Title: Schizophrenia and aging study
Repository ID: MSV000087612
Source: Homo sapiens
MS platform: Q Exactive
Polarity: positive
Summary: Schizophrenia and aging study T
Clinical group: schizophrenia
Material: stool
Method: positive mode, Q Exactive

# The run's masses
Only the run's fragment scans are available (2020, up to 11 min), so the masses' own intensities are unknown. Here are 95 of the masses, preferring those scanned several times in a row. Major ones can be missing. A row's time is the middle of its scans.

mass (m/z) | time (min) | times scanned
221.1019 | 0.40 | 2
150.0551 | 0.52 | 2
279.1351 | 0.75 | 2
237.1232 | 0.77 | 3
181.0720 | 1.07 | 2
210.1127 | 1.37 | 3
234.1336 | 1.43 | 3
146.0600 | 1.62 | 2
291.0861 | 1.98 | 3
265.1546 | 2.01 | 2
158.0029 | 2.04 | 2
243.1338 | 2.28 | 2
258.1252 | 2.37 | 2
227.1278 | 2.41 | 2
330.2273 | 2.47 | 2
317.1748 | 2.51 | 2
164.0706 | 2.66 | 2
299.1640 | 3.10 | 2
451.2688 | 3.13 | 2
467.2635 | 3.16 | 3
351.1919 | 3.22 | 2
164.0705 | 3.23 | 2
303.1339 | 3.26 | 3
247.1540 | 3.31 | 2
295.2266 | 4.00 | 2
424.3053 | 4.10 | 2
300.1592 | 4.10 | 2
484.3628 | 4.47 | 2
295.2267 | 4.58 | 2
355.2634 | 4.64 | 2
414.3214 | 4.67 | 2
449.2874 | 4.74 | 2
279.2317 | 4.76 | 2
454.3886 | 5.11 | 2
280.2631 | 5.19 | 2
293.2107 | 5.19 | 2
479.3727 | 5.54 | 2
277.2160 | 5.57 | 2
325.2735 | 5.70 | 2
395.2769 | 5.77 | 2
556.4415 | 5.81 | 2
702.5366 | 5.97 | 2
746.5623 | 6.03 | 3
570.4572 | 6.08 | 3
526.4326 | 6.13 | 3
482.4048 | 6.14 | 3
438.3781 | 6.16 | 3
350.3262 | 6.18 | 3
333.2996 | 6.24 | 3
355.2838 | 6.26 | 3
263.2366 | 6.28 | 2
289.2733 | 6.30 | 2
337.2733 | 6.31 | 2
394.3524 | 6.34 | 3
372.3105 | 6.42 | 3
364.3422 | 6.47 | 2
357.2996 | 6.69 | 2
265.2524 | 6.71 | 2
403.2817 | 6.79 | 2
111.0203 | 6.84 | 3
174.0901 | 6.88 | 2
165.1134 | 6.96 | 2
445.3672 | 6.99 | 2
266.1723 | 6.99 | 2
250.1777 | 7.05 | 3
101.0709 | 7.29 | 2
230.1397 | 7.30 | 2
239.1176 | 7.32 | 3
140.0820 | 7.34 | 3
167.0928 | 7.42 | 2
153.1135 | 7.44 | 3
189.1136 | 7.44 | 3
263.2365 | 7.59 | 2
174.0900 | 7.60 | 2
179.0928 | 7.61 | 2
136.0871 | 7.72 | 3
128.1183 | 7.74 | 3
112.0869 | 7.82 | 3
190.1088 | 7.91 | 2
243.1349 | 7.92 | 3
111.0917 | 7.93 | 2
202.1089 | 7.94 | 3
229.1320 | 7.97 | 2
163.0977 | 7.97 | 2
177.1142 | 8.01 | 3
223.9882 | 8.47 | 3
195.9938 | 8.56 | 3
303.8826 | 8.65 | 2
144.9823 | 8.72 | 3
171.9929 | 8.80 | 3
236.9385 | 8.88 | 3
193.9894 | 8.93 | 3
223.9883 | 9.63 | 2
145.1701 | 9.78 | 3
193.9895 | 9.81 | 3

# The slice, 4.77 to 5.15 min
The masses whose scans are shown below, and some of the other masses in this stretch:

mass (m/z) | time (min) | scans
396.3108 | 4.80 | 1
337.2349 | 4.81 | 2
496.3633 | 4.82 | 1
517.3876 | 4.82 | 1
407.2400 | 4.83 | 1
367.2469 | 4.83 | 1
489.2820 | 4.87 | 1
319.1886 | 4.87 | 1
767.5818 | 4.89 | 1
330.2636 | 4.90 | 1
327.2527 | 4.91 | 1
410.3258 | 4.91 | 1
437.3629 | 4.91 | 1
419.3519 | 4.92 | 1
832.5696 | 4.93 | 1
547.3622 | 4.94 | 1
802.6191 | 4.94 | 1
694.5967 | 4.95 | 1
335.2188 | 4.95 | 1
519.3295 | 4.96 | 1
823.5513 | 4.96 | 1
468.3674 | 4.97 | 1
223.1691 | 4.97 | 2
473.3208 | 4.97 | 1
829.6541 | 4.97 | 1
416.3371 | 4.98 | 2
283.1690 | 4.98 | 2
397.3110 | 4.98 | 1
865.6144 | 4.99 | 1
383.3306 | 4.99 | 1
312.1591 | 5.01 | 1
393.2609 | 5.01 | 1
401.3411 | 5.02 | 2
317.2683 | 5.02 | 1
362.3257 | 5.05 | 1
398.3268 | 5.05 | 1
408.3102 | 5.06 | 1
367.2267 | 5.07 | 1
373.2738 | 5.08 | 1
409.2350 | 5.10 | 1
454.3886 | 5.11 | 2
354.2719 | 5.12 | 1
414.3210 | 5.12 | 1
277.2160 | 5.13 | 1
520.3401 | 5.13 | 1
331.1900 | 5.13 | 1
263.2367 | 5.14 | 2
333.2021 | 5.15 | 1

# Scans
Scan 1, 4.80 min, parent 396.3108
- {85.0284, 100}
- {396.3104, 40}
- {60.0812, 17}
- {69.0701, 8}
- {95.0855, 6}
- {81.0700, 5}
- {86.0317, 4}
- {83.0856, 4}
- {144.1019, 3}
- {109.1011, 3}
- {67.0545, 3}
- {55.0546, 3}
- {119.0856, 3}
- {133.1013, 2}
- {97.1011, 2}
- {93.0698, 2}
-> The ion is C23H42NO4+. Estimated probability 1.00. Likely class: Fatty Acyls.
Fragment ions: 60.0812 C3H10N+; 69.0701 C5H9+; 81.0700 C6H9+; 85.0284 C4H5O2+; 95.0855 C7H11+; 396.3104 C23H42NO4+ (precursor)

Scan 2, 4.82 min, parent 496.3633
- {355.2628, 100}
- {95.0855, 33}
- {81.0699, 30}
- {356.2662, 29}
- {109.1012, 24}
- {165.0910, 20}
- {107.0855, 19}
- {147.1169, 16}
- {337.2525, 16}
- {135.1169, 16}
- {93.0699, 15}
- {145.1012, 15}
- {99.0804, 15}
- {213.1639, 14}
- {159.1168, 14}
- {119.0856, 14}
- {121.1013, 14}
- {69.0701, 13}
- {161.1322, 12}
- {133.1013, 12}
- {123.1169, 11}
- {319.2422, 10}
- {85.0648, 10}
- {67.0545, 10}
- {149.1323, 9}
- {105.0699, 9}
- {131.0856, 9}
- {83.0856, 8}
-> C28H50NO6+; most likely C28H46O6 as [M+NH4]+. No structure assigned. Estimated probability 0.96. Likely class: Steroids and steroid derivatives.
Candidates for C28H46O6 [M+NH4]+, with the chance of each: CC(CCC(=O)OCC=CCO)C1CCC2C3C(O)CC4CC(O)CCC4(C)C3CC(O)C12C, p=0.19; CC(CCC(=O)OCC=CCO)C1CCC2C3C(O)C(O)C4CC(O)CCC4(C)C3CCC12C, p=0.11; something else, p=0.70
Fragment ions: 67.0545 C5H7+; 69.0701 C5H9+; 81.0699 C6H9+; 83.0856 C6H11+; 85.0648 C5H9O+; 93.0699 C7H9+; 95.0855 C7H11+; 99.0804 C6H11O+; 105.0699 C8H9+; 107.0855 C8H11+; 109.1012 C8H13+; 119.0856 C9H11+; 121.1013 C9H13+; 123.1169 C9H15+; 131.0856 C10H11+; 133.1013 C10H13+; 135.1169 C10H15+; 145.1012 C11H13+; 147.1169 C11H15+; 149.1323 C11H17+; 159.1168 C12H15+; 161.1322 C12H17+; 165.0910 C10H13O2+; 213.1639 C16H21+

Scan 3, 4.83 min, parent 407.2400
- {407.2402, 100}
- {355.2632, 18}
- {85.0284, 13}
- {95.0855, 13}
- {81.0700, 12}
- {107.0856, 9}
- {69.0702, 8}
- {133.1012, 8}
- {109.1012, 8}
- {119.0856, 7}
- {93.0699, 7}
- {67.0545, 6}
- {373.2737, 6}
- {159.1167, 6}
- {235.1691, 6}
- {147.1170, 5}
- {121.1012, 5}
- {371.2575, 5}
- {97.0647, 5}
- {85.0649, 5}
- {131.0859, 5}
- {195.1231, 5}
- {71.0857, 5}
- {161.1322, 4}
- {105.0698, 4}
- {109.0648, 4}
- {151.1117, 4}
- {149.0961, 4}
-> Best ion formula, uncertain: C21H36NaO6+. This spectrum alone may not be enough to confirm it. Estimated probability 0.51.
Fragment ions: 67.0545 C5H7+; 69.0702 C5H9+; 71.0857 C5H11+; 81.0700 C6H9+; 85.0284 C4H5O2+; 85.0649 C5H9O+; 93.0699 C7H9+; 95.0855 C7H11+; 97.0647 C6H9O+; 105.0698 C8H9+; 107.0856 C8H11+; 109.0648 C7H9O+; 109.1012 C8H13+; 119.0856 C9H11+; 121.1012 C9H13+; 131.0859 C10H11+; 133.1012 C10H13+; 147.1170 C11H15+; 149.0961 C10H13O+; 151.1117 C10H15O+; 159.1167 C12H15+; 161.1322 C12H17+; 195.1231 C8H19O5+; 235.1691 C15H23O2+; 407.2402 C21H36NaO6+ (precursor)

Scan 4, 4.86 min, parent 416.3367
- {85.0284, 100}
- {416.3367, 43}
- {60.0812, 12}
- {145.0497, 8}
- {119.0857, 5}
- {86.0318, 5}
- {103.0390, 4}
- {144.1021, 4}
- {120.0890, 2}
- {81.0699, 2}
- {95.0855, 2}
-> Level 3: CAR 16:0;O | C23H45NO5 | [M+H]+.
Fragment ions: 60.0812 C3H10N+; 85.0284 C4H5O2+; 119.0857 C9H11+; 145.0497 C6H9O4+; 416.3367 C23H46NO5+ (precursor)

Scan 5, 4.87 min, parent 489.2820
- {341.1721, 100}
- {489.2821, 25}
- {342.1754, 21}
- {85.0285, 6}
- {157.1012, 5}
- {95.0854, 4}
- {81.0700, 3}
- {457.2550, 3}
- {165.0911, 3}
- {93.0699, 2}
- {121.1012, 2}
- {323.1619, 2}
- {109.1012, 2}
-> Fragments with one fitting formula: 157.1012 C12H13+, 85.0285 C4H5O2+. No formula scored well. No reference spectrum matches.

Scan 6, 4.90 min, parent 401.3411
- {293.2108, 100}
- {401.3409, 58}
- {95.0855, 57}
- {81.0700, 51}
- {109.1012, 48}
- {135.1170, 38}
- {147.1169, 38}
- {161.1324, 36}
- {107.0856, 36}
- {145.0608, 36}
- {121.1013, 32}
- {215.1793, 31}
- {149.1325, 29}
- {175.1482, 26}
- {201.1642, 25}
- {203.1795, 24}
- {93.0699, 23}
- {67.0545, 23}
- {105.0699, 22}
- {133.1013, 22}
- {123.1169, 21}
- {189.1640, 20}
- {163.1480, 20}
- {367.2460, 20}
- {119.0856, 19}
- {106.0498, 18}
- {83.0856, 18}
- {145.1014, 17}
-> The ion is C27H45O2+. Estimated probability 0.99. Likely class: Steroids and steroid derivatives.
Candidates for C27H44O2 [M+H]+, with the chance of each: CC(=CO)C(=O)CCC(C)C1CCC2C3CCC4CCCCC4(C)C3CCC12C, p=0.17; 24-oxocholest-25-en-3beta-ol, C=C(C)C(=O)CCC(C)C1CCC2C3CCC4CC(O)CCC4(C)C3CCC12C, p=0.09; CC(C)C(=O)C(=O)CC(C)C1CCC2C3CCC4CCCCC4(C)C3CCC12C, p=0.04; something else, p=0.70
Fragment ions: 67.0545 C5H7+; 81.0700 C6H9+; 83.0856 C6H11+; 93.0699 C7H9+; 95.0855 C7H11+; 105.0699 C8H9+; 107.0856 C8H11+; 109.1012 C8H13+; 119.0856 C9H11+; 121.1013 C9H13+; 123.1169 C9H15+; 133.1013 C10H13+; 135.1170 C10H15+; 145.1014 C11H13+; 147.1169 C11H15+; 149.1325 C11H17+; 161.1324 C12H17+; 163.1480 C12H19+; 175.1482 C13H19+; 189.1640 C14H21+; 201.1642 C15H21+; 203.1795 C15H23+; 215.1793 C16H23+; 401.3409 C27H45O2+ (precursor)

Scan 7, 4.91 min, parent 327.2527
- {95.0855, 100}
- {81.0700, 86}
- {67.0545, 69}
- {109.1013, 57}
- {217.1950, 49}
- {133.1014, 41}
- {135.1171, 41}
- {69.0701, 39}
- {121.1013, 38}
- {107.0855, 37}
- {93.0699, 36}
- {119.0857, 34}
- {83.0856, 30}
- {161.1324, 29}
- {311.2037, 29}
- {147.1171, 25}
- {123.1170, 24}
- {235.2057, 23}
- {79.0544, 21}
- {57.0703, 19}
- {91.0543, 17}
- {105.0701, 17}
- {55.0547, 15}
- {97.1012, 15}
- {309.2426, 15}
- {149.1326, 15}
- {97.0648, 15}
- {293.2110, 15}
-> A weak lead: MG 16:2, C19H34O4, [M+H]+. Estimated probability 0.67.
Fragment ions: 55.0547 C4H7+; 57.0703 C4H9+; 67.0545 C5H7+; 69.0701 C5H9+; 79.0544 C6H7+; 81.0700 C6H9+; 83.0856 C6H11+; 91.0543 C7H7+; 93.0699 C7H9+; 95.0855 C7H11+; 97.0648 C6H9O+; 97.1012 C7H13+; 105.0701 C8H9+; 107.0855 C8H11+; 109.1013 C8H13+; 119.0857 C9H11+; 121.1013 C9H13+; 123.1170 C9H15+; 133.1014 C10H13+; 135.1171 C10H15+; 147.1171 C11H15+; 149.1326 C11H17+; 161.1324 C12H17+; 217.1950 C16H25+; 235.2057 C16H27O+; 293.2110 C18H29O3+; 309.2426 C19H33O3+

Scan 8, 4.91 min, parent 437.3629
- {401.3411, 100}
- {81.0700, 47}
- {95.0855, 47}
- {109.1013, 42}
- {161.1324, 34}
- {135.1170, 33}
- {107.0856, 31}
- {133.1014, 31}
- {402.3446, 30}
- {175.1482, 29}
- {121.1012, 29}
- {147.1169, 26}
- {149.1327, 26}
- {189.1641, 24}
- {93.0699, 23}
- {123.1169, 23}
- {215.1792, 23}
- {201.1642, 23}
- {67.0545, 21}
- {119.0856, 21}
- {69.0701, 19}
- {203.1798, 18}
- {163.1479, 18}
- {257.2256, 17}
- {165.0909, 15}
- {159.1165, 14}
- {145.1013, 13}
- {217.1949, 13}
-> C27H49O4+; most likely C27H48O4 as [M+H]+. No structure assigned. Estimated probability 0.98. Likely class: Steroids and steroid derivatives.
Fragment ions: 67.0545 C5H7+; 69.0701 C5H9+; 81.0700 C6H9+; 93.0699 C7H9+; 95.0855 C7H11+; 107.0856 C8H11+; 109.1013 C8H13+; 119.0856 C9H11+; 121.1012 C9H13+; 123.1169 C9H15+; 133.1014 C10H13+; 135.1170 C10H15+; 145.1013 C11H13+; 147.1169 C11H15+; 149.1327 C11H17+; 159.1165 C12H15+; 161.1324 C12H17+; 163.1479 C12H19+; 165.0909 C10H13O2+; 175.1482 C13H19+; 189.1641 C14H21+; 201.1642 C15H21+; 203.1798 C15H23+; 215.1792 C16H23+; 217.1949 C16H25+; 401.3411 C27H45O2+

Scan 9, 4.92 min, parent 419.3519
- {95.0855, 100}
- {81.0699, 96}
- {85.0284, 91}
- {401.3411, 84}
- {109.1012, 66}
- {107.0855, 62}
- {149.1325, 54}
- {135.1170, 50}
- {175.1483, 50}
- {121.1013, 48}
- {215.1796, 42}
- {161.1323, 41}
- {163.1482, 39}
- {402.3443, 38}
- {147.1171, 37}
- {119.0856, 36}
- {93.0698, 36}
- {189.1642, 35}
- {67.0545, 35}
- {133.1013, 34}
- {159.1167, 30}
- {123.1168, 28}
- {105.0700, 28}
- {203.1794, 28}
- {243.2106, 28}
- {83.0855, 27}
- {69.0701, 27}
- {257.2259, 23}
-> Elutes with scan 8, and together they fit one molecule, C27H48O4, as [M+H]+ there and [M+H-H2O]+ here. So this ion is probably C27H47O3+.
Fragment ions: 67.0545 C5H7+; 69.0701 C5H9+; 81.0699 C6H9+; 83.0855 C6H11+; 85.0284 C4H5O2+; 93.0698 C7H9+; 95.0855 C7H11+; 105.0700 C8H9+; 107.0855 C8H11+; 109.1012 C8H13+; 119.0856 C9H11+; 121.1013 C9H13+; 123.1168 C9H15+; 133.1013 C10H13+; 135.1170 C10H15+; 147.1171 C11H15+; 149.1325 C11H17+; 159.1167 C12H15+; 161.1323 C12H17+; 163.1482 C12H19+; 175.1483 C13H19+; 189.1642 C14H21+; 203.1794 C15H23+; 215.1796 C16H23+; 243.2106 C18H27+; 257.2259 C19H29+; 401.3411 C27H45O2+

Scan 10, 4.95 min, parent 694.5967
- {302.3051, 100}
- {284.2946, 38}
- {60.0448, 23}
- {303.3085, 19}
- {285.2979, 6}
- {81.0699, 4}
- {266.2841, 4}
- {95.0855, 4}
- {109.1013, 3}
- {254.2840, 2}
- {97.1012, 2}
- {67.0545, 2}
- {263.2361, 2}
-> Tentative formulas, best first: C42H80NO6+, score 0.83. Under C42H80NO6+: assigned ions: 302.3051 C18H40NO2+, 284.2946 C18H38NO+, 81.0699 C6H9+. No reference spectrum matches.

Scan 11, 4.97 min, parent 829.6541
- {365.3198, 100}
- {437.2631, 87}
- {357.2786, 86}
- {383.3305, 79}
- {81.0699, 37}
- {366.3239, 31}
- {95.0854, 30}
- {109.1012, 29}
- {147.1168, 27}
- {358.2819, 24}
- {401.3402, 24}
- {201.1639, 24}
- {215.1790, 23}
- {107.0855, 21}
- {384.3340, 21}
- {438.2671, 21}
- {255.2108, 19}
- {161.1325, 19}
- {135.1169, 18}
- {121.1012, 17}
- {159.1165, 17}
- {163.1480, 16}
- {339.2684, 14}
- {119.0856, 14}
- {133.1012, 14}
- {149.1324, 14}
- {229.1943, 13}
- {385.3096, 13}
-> Fragments with one fitting formula: 163.1480 C12H19+, 161.1325 C12H17+, 159.1165 C12H15+, 149.1324 C11H17+, 147.1168 C11H15+, 135.1169 C10H15+, 133.1012 C10H13+, 121.1012 C9H13+, 119.0856 C9H11+, 109.1012 C8H13+, 107.0855 C8H11+, 95.0854 C7H11+, 81.0699 C6H9+. No formula scored well. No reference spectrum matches.

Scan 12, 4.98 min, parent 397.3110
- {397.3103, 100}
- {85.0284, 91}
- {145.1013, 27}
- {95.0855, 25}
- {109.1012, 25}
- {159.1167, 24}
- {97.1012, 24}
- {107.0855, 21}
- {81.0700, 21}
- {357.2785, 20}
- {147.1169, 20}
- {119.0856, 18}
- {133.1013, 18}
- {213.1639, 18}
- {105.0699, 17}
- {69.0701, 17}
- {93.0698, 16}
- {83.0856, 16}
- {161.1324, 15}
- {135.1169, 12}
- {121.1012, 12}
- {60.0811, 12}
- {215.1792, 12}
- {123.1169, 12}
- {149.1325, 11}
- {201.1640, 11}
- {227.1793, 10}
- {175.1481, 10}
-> The ion is C27H41O2+. Estimated probability 0.91.
Fragment ions: 69.0701 C5H9+; 81.0700 C6H9+; 83.0856 C6H11+; 85.0284 C4H5O2+; 93.0698 C7H9+; 95.0855 C7H11+; 97.1012 C7H13+; 105.0699 C8H9+; 107.0855 C8H11+; 109.1012 C8H13+; 119.0856 C9H11+; 121.1012 C9H13+; 123.1169 C9H15+; 133.1013 C10H13+; 135.1169 C10H15+; 145.1013 C11H13+; 147.1169 C11H15+; 149.1325 C11H17+; 159.1167 C12H15+; 161.1324 C12H17+; 175.1481 C13H19+; 201.1640 C15H21+; 213.1639 C16H21+; 215.1792 C16H23+; 227.1793 C17H23+; 357.2785 C24H37O2+; 397.3103 C27H41O2+ (precursor)

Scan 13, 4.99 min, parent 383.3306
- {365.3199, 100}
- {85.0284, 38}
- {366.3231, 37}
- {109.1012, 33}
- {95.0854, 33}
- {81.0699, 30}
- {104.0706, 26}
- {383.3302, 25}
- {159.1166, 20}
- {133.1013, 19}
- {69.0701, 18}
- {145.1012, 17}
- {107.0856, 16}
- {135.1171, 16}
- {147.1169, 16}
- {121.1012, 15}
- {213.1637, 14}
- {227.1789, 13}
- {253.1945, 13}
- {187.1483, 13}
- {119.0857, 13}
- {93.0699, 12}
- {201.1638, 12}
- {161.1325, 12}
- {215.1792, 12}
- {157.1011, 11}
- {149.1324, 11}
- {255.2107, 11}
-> The ion is C27H43O+. Estimated probability 1.00. Likely class: Steroids and steroid derivatives.
Candidates, with the chance of each: CC(C)=CCCC(C)C1CCC2C3C(O)CC4CC(O)CCC4(C)C3CC(O)C12C as [M+H-2H2O]+, p=0.07; CC(CCCC(C)(C)O)C1CCC2C3CC=C4CC(O)CCC4(C)C3C(O)CC12C as [M+H-2H2O]+, p=0.06; 24S,25-dihydroxycholesterol, CC(CCC(O)C(C)(C)O)C1CCC2C3CC=C4CC(O)CCC4(C)C3CCC12C as [M+H-2H2O]+, p=0.04; 7-dehydrodesmosterol, CC(C)=CCCC(C)C1CCC2C3=CC=C4CC(O)CCC4(C)C3CCC21C as [M+H]+, p=0.03; something else, p=0.80
Fragment ions: 69.0701 C5H9+; 81.0699 C6H9+; 93.0699 C7H9+; 95.0854 C7H11+; 107.0856 C8H11+; 109.1012 C8H13+; 119.0857 C9H11+; 121.1012 C9H13+; 133.1013 C10H13+; 135.1171 C10H15+; 145.1012 C11H13+; 147.1169 C11H15+; 149.1324 C11H17+; 157.1011 C12H13+; 159.1166 C12H15+; 161.1325 C12H17+; 187.1483 C14H19+; 201.1638 C15H21+; 213.1637 C16H21+; 215.1792 C16H23+; 227.1789 C17H23+; 253.1945 C19H25+; 255.2107 C19H27+; 365.3199 C27H41+; 383.3302 C27H43O+ (precursor)

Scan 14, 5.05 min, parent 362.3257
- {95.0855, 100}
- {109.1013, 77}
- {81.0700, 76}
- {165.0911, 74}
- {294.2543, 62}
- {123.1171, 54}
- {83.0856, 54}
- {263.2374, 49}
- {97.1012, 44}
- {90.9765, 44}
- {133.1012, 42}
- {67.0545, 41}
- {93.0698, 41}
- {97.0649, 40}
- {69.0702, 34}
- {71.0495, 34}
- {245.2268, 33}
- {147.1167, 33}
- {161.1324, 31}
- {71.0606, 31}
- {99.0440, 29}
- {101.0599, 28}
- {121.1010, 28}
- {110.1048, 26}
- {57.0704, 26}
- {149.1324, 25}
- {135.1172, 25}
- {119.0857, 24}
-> Best ion formula, uncertain: C20H44NO4+. This ion alone may not settle the call. Estimated probability 0.56.
Fragment ions: 57.0704 C4H9+; 67.0545 C5H7+; 69.0702 C5H9+; 71.0495 C4H7O+; 81.0700 C6H9+; 83.0856 C6H11+; 93.0698 C7H9+; 95.0855 C7H11+; 97.0649 C6H9O+; 97.1012 C7H13+; 99.0440 C5H7O2+; 101.0599 C5H9O2+; 109.1013 C8H13+; 119.0857 C9H11+; 121.1010 C9H13+; 123.1171 C9H15+; 133.1012 C10H13+; 135.1172 C10H15+; 147.1167 C11H15+; 149.1324 C11H17+; 161.1324 C12H17+; 245.2268 C18H29+; 263.2374 C18H31O+

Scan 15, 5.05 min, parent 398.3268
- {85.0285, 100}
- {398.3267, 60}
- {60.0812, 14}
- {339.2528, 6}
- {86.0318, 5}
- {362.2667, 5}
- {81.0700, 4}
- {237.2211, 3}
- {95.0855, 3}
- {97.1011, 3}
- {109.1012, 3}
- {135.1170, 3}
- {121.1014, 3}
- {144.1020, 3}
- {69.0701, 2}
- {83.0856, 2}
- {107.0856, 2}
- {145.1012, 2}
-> acylcarnitine; CAR 16:1; C23H43NO4; [M+H]+.
Fragment ions: 60.0812 C3H10N+; 85.0285 C4H5O2+; 339.2528 C20H35O4+; 398.3267 C23H44NO4+ (precursor)

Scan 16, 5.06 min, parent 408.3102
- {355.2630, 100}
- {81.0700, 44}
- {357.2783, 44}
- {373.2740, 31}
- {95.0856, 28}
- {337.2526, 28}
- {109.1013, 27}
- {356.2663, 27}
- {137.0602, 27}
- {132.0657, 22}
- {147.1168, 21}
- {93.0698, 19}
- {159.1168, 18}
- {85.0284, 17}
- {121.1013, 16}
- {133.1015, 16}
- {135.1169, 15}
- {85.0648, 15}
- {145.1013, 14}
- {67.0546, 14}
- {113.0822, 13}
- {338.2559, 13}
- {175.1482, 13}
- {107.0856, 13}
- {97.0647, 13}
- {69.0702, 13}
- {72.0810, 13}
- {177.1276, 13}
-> The ion is C24H42NO4+. Estimated probability 1.00. Likely class: Steroids and steroid derivatives.
Fragment ions: 67.0546 C5H7+; 69.0702 C5H9+; 81.0700 C6H9+; 85.0284 C4H5O2+; 85.0648 C5H9O+; 93.0698 C7H9+; 95.0856 C7H11+; 97.0647 C6H9O+; 107.0856 C8H11+; 109.1013 C8H13+; 121.1013 C9H13+; 133.1015 C10H13+; 135.1169 C10H15+; 137.0602 C8H9O2+; 145.1013 C11H13+; 147.1168 C11H15+; 159.1168 C12H15+; 175.1482 C13H19+; 177.1276 C12H17O+; 337.2526 C24H33O+; 355.2630 C24H35O2+; 373.2740 C24H37O3+

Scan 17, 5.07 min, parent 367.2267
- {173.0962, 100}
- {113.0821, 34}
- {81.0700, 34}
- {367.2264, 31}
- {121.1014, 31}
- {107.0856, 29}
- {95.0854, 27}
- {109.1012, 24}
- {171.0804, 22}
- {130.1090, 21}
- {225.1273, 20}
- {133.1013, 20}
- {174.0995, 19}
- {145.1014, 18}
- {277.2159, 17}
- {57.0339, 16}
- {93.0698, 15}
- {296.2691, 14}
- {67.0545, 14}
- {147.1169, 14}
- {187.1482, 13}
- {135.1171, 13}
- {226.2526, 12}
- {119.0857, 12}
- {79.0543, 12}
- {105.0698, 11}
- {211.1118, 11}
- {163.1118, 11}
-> The ion is C24H31O3+. Estimated probability 1.00.
Fragment ions: 57.0339 C3H5O+; 67.0545 C5H7+; 79.0543 C6H7+; 81.0700 C6H9+; 93.0698 C7H9+; 95.0854 C7H11+; 105.0698 C8H9+; 107.0856 C8H11+; 109.1012 C8H13+; 119.0857 C9H11+; 121.1014 C9H13+; 133.1013 C10H13+; 135.1171 C10H15+; 145.1014 C11H13+; 147.1169 C11H15+; 163.1118 C11H15O+; 171.0804 C12H11O+; 173.0962 C12H13O+; 187.1482 C14H19+; 211.1118 C15H15O+; 225.1273 C16H17O+; 367.2264 C24H31O3+ (precursor)

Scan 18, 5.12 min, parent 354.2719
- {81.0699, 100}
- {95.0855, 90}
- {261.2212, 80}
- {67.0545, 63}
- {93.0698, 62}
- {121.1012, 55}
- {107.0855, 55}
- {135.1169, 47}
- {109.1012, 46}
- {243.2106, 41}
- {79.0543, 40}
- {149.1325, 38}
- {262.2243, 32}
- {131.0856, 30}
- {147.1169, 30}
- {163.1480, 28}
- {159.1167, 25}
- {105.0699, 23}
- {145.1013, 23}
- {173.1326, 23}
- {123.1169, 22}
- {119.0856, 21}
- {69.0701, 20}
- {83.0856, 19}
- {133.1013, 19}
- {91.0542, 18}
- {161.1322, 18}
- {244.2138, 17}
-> A weak lead: MG 18:3, C21H36O4, [M+H]+. The selected precursor is its M+1 isotope peak. Estimated probability 0.57.

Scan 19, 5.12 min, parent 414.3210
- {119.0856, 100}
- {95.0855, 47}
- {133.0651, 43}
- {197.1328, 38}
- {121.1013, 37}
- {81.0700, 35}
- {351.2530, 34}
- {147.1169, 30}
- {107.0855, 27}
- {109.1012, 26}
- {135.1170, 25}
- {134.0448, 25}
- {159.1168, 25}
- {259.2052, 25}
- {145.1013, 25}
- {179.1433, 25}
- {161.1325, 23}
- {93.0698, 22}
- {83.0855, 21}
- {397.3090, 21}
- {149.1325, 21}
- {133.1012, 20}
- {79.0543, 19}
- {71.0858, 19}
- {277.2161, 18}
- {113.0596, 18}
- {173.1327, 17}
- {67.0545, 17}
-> Best ion formula, uncertain: C23H44NO5+. Estimated probability 0.80.
Fragment ions: 67.0545 C5H7+; 71.0858 C5H11+; 79.0543 C6H7+; 81.0700 C6H9+; 83.0855 C6H11+; 93.0698 C7H9+; 95.0855 C7H11+; 107.0855 C8H11+; 109.1012 C8H13+; 113.0596 C6H9O2+; 119.0856 C9H11+; 121.1013 C9H13+; 133.0651 C9H9O+; 133.1012 C10H13+; 134.0448 C4H8NO4+; 135.1170 C10H15+; 145.1013 C11H13+; 147.1169 C11H15+; 149.1325 C11H17+; 159.1168 C12H15+; 161.1325 C12H17+; 173.1327 C13H17+; 179.1433 C12H19O+; 197.1328 C15H17+; 351.2530 C21H35O4+

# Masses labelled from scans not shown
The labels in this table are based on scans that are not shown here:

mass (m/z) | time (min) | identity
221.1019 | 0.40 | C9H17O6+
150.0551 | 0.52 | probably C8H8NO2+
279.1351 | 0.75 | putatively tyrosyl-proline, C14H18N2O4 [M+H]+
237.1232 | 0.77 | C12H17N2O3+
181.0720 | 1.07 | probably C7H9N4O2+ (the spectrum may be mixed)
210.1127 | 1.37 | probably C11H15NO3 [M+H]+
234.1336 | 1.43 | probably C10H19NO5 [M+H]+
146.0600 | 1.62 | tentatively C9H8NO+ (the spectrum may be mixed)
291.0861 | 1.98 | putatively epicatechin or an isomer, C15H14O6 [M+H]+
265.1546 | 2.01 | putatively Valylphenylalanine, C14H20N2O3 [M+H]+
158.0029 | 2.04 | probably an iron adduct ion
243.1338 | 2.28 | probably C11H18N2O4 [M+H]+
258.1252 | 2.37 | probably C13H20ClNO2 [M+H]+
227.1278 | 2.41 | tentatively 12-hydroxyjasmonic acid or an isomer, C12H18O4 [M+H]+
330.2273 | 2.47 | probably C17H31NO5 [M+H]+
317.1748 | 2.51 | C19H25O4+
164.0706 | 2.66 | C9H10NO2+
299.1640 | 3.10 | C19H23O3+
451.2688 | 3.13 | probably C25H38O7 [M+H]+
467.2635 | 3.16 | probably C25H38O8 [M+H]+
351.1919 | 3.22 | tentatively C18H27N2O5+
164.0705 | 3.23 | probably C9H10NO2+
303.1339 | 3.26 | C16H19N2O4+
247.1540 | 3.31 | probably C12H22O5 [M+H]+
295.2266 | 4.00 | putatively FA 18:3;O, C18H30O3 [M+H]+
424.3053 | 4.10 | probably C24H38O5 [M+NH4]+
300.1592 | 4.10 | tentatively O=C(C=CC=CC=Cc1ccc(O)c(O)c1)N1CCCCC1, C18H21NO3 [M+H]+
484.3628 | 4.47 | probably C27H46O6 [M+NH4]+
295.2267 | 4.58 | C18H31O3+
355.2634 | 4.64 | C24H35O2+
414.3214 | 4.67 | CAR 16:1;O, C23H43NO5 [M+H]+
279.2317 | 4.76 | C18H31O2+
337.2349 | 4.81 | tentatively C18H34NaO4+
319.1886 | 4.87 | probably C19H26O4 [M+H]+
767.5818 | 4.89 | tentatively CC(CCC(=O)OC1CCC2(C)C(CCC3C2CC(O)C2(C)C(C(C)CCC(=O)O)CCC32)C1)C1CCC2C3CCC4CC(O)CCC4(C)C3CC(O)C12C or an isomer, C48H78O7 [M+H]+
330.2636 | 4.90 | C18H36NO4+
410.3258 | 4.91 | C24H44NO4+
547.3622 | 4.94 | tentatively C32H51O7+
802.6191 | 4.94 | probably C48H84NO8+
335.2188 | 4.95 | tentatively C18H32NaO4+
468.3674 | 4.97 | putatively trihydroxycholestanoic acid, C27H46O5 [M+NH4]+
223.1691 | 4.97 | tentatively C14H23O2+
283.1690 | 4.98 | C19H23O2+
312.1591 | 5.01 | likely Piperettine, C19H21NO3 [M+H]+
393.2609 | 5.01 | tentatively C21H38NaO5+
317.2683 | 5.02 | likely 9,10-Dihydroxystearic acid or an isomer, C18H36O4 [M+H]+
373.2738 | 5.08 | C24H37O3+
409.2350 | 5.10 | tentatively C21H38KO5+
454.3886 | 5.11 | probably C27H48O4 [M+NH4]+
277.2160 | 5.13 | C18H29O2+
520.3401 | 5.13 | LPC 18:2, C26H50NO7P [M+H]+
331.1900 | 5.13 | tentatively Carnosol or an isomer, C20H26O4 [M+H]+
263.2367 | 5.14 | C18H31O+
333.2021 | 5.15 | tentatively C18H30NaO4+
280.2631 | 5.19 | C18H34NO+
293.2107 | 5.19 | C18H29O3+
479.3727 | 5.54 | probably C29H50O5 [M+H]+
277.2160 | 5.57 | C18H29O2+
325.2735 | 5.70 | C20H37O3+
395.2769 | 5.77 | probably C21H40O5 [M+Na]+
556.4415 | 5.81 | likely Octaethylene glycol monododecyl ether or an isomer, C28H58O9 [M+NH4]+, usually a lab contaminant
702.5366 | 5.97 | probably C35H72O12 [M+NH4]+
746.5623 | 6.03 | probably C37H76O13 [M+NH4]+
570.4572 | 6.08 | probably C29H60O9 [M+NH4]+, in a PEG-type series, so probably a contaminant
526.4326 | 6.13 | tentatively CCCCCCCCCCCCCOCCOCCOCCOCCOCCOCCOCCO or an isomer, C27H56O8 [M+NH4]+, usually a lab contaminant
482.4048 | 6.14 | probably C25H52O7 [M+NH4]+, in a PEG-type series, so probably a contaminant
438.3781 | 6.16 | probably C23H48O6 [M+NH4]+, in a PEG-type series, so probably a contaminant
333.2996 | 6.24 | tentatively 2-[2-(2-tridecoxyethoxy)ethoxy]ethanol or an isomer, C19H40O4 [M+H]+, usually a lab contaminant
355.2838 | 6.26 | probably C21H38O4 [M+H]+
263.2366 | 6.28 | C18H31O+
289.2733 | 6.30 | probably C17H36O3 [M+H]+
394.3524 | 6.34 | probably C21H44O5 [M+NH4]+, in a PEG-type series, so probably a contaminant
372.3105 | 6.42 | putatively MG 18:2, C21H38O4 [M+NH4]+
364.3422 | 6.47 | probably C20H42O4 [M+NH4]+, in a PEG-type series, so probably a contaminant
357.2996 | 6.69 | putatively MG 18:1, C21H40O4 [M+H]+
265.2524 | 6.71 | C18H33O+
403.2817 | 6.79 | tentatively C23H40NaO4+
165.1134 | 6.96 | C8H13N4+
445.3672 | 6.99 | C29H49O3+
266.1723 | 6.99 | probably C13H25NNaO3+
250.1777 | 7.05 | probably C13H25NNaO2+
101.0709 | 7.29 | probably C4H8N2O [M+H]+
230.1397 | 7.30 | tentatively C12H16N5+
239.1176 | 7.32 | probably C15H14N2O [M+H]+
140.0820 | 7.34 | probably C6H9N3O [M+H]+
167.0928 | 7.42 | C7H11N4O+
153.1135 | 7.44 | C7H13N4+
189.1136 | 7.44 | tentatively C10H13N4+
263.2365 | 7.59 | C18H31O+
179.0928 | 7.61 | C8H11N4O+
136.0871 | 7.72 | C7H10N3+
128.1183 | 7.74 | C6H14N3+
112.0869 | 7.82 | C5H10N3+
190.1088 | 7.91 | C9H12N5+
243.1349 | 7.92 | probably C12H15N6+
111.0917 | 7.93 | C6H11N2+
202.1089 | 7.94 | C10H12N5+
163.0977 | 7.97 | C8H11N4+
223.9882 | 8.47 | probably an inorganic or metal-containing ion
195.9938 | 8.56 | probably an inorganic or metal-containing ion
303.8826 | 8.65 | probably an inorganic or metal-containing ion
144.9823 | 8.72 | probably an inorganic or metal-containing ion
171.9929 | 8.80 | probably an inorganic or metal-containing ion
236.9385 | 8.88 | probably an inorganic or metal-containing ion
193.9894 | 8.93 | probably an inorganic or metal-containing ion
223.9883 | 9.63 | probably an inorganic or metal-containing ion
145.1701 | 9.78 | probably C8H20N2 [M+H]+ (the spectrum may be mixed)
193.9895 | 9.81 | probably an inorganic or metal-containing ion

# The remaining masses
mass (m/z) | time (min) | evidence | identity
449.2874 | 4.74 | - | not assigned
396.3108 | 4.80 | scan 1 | C23H42NO4+
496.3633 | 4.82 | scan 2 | probably C28H46O6 [M+NH4]+
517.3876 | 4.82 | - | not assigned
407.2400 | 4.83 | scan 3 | tentatively C21H36NaO6+
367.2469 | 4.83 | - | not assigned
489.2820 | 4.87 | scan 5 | not assigned
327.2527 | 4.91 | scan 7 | tentatively MG 16:2, C19H34O4 [M+H]+
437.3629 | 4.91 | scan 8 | probably C27H48O4 [M+H]+
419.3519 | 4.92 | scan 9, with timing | probably [M+H-H2O]+ of the molecule that gives 437.3629 (C27H48O4)
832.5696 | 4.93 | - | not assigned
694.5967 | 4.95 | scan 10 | not assigned
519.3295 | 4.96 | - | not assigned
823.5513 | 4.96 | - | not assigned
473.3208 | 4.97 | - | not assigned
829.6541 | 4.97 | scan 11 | not assigned
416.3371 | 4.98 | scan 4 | CAR 16:0;O, C23H45NO5 [M+H]+
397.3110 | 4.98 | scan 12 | C27H41O2+
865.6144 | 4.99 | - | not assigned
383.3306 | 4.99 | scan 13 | C27H43O+
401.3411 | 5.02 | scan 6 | C27H45O2+
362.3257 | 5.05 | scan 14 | tentatively C20H44NO4+
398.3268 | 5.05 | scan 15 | CAR 16:1, C23H43NO4 [M+H]+
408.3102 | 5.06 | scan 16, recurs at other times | C24H42NO4+ (perhaps background, or a peak's tail)
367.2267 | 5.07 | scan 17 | C24H31O3+
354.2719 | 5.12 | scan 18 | perhaps an isotope peak of C21H37O4+
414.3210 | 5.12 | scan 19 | tentatively C23H44NO5+
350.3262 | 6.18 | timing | probably [M+NH4]+ of the molecule that gives 333.2996 (tentatively 2-[2-(2-tridecoxyethoxy)ethoxy]ethanol or an isomer), usually a lab contaminant
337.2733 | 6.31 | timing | probably [M+H-H2O]+ of the molecule that gives 355.2838 (C21H38O4)
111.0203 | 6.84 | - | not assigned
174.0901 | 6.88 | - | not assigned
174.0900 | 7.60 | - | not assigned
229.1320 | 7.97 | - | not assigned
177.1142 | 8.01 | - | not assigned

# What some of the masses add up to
- At 4.91 min, 2 masses probably come from one molecule, C27H48O4: 437.3629 [M+H]+ and 419.3519 [M+H-H2O]+.
- At 6.24 min, 2 masses probably come from one molecule, tentatively 2-[2-(2-tridecoxyethoxy)ethoxy]ethanol or an isomer (C19H40O4), usually a lab contaminant: 333.2996 [M+H]+ and 350.3262 [M+NH4]+.
- At 6.26 min, 2 masses probably come from one molecule, C21H38O4: 355.2838 [M+H]+ and 337.2733 [M+H-H2O]+.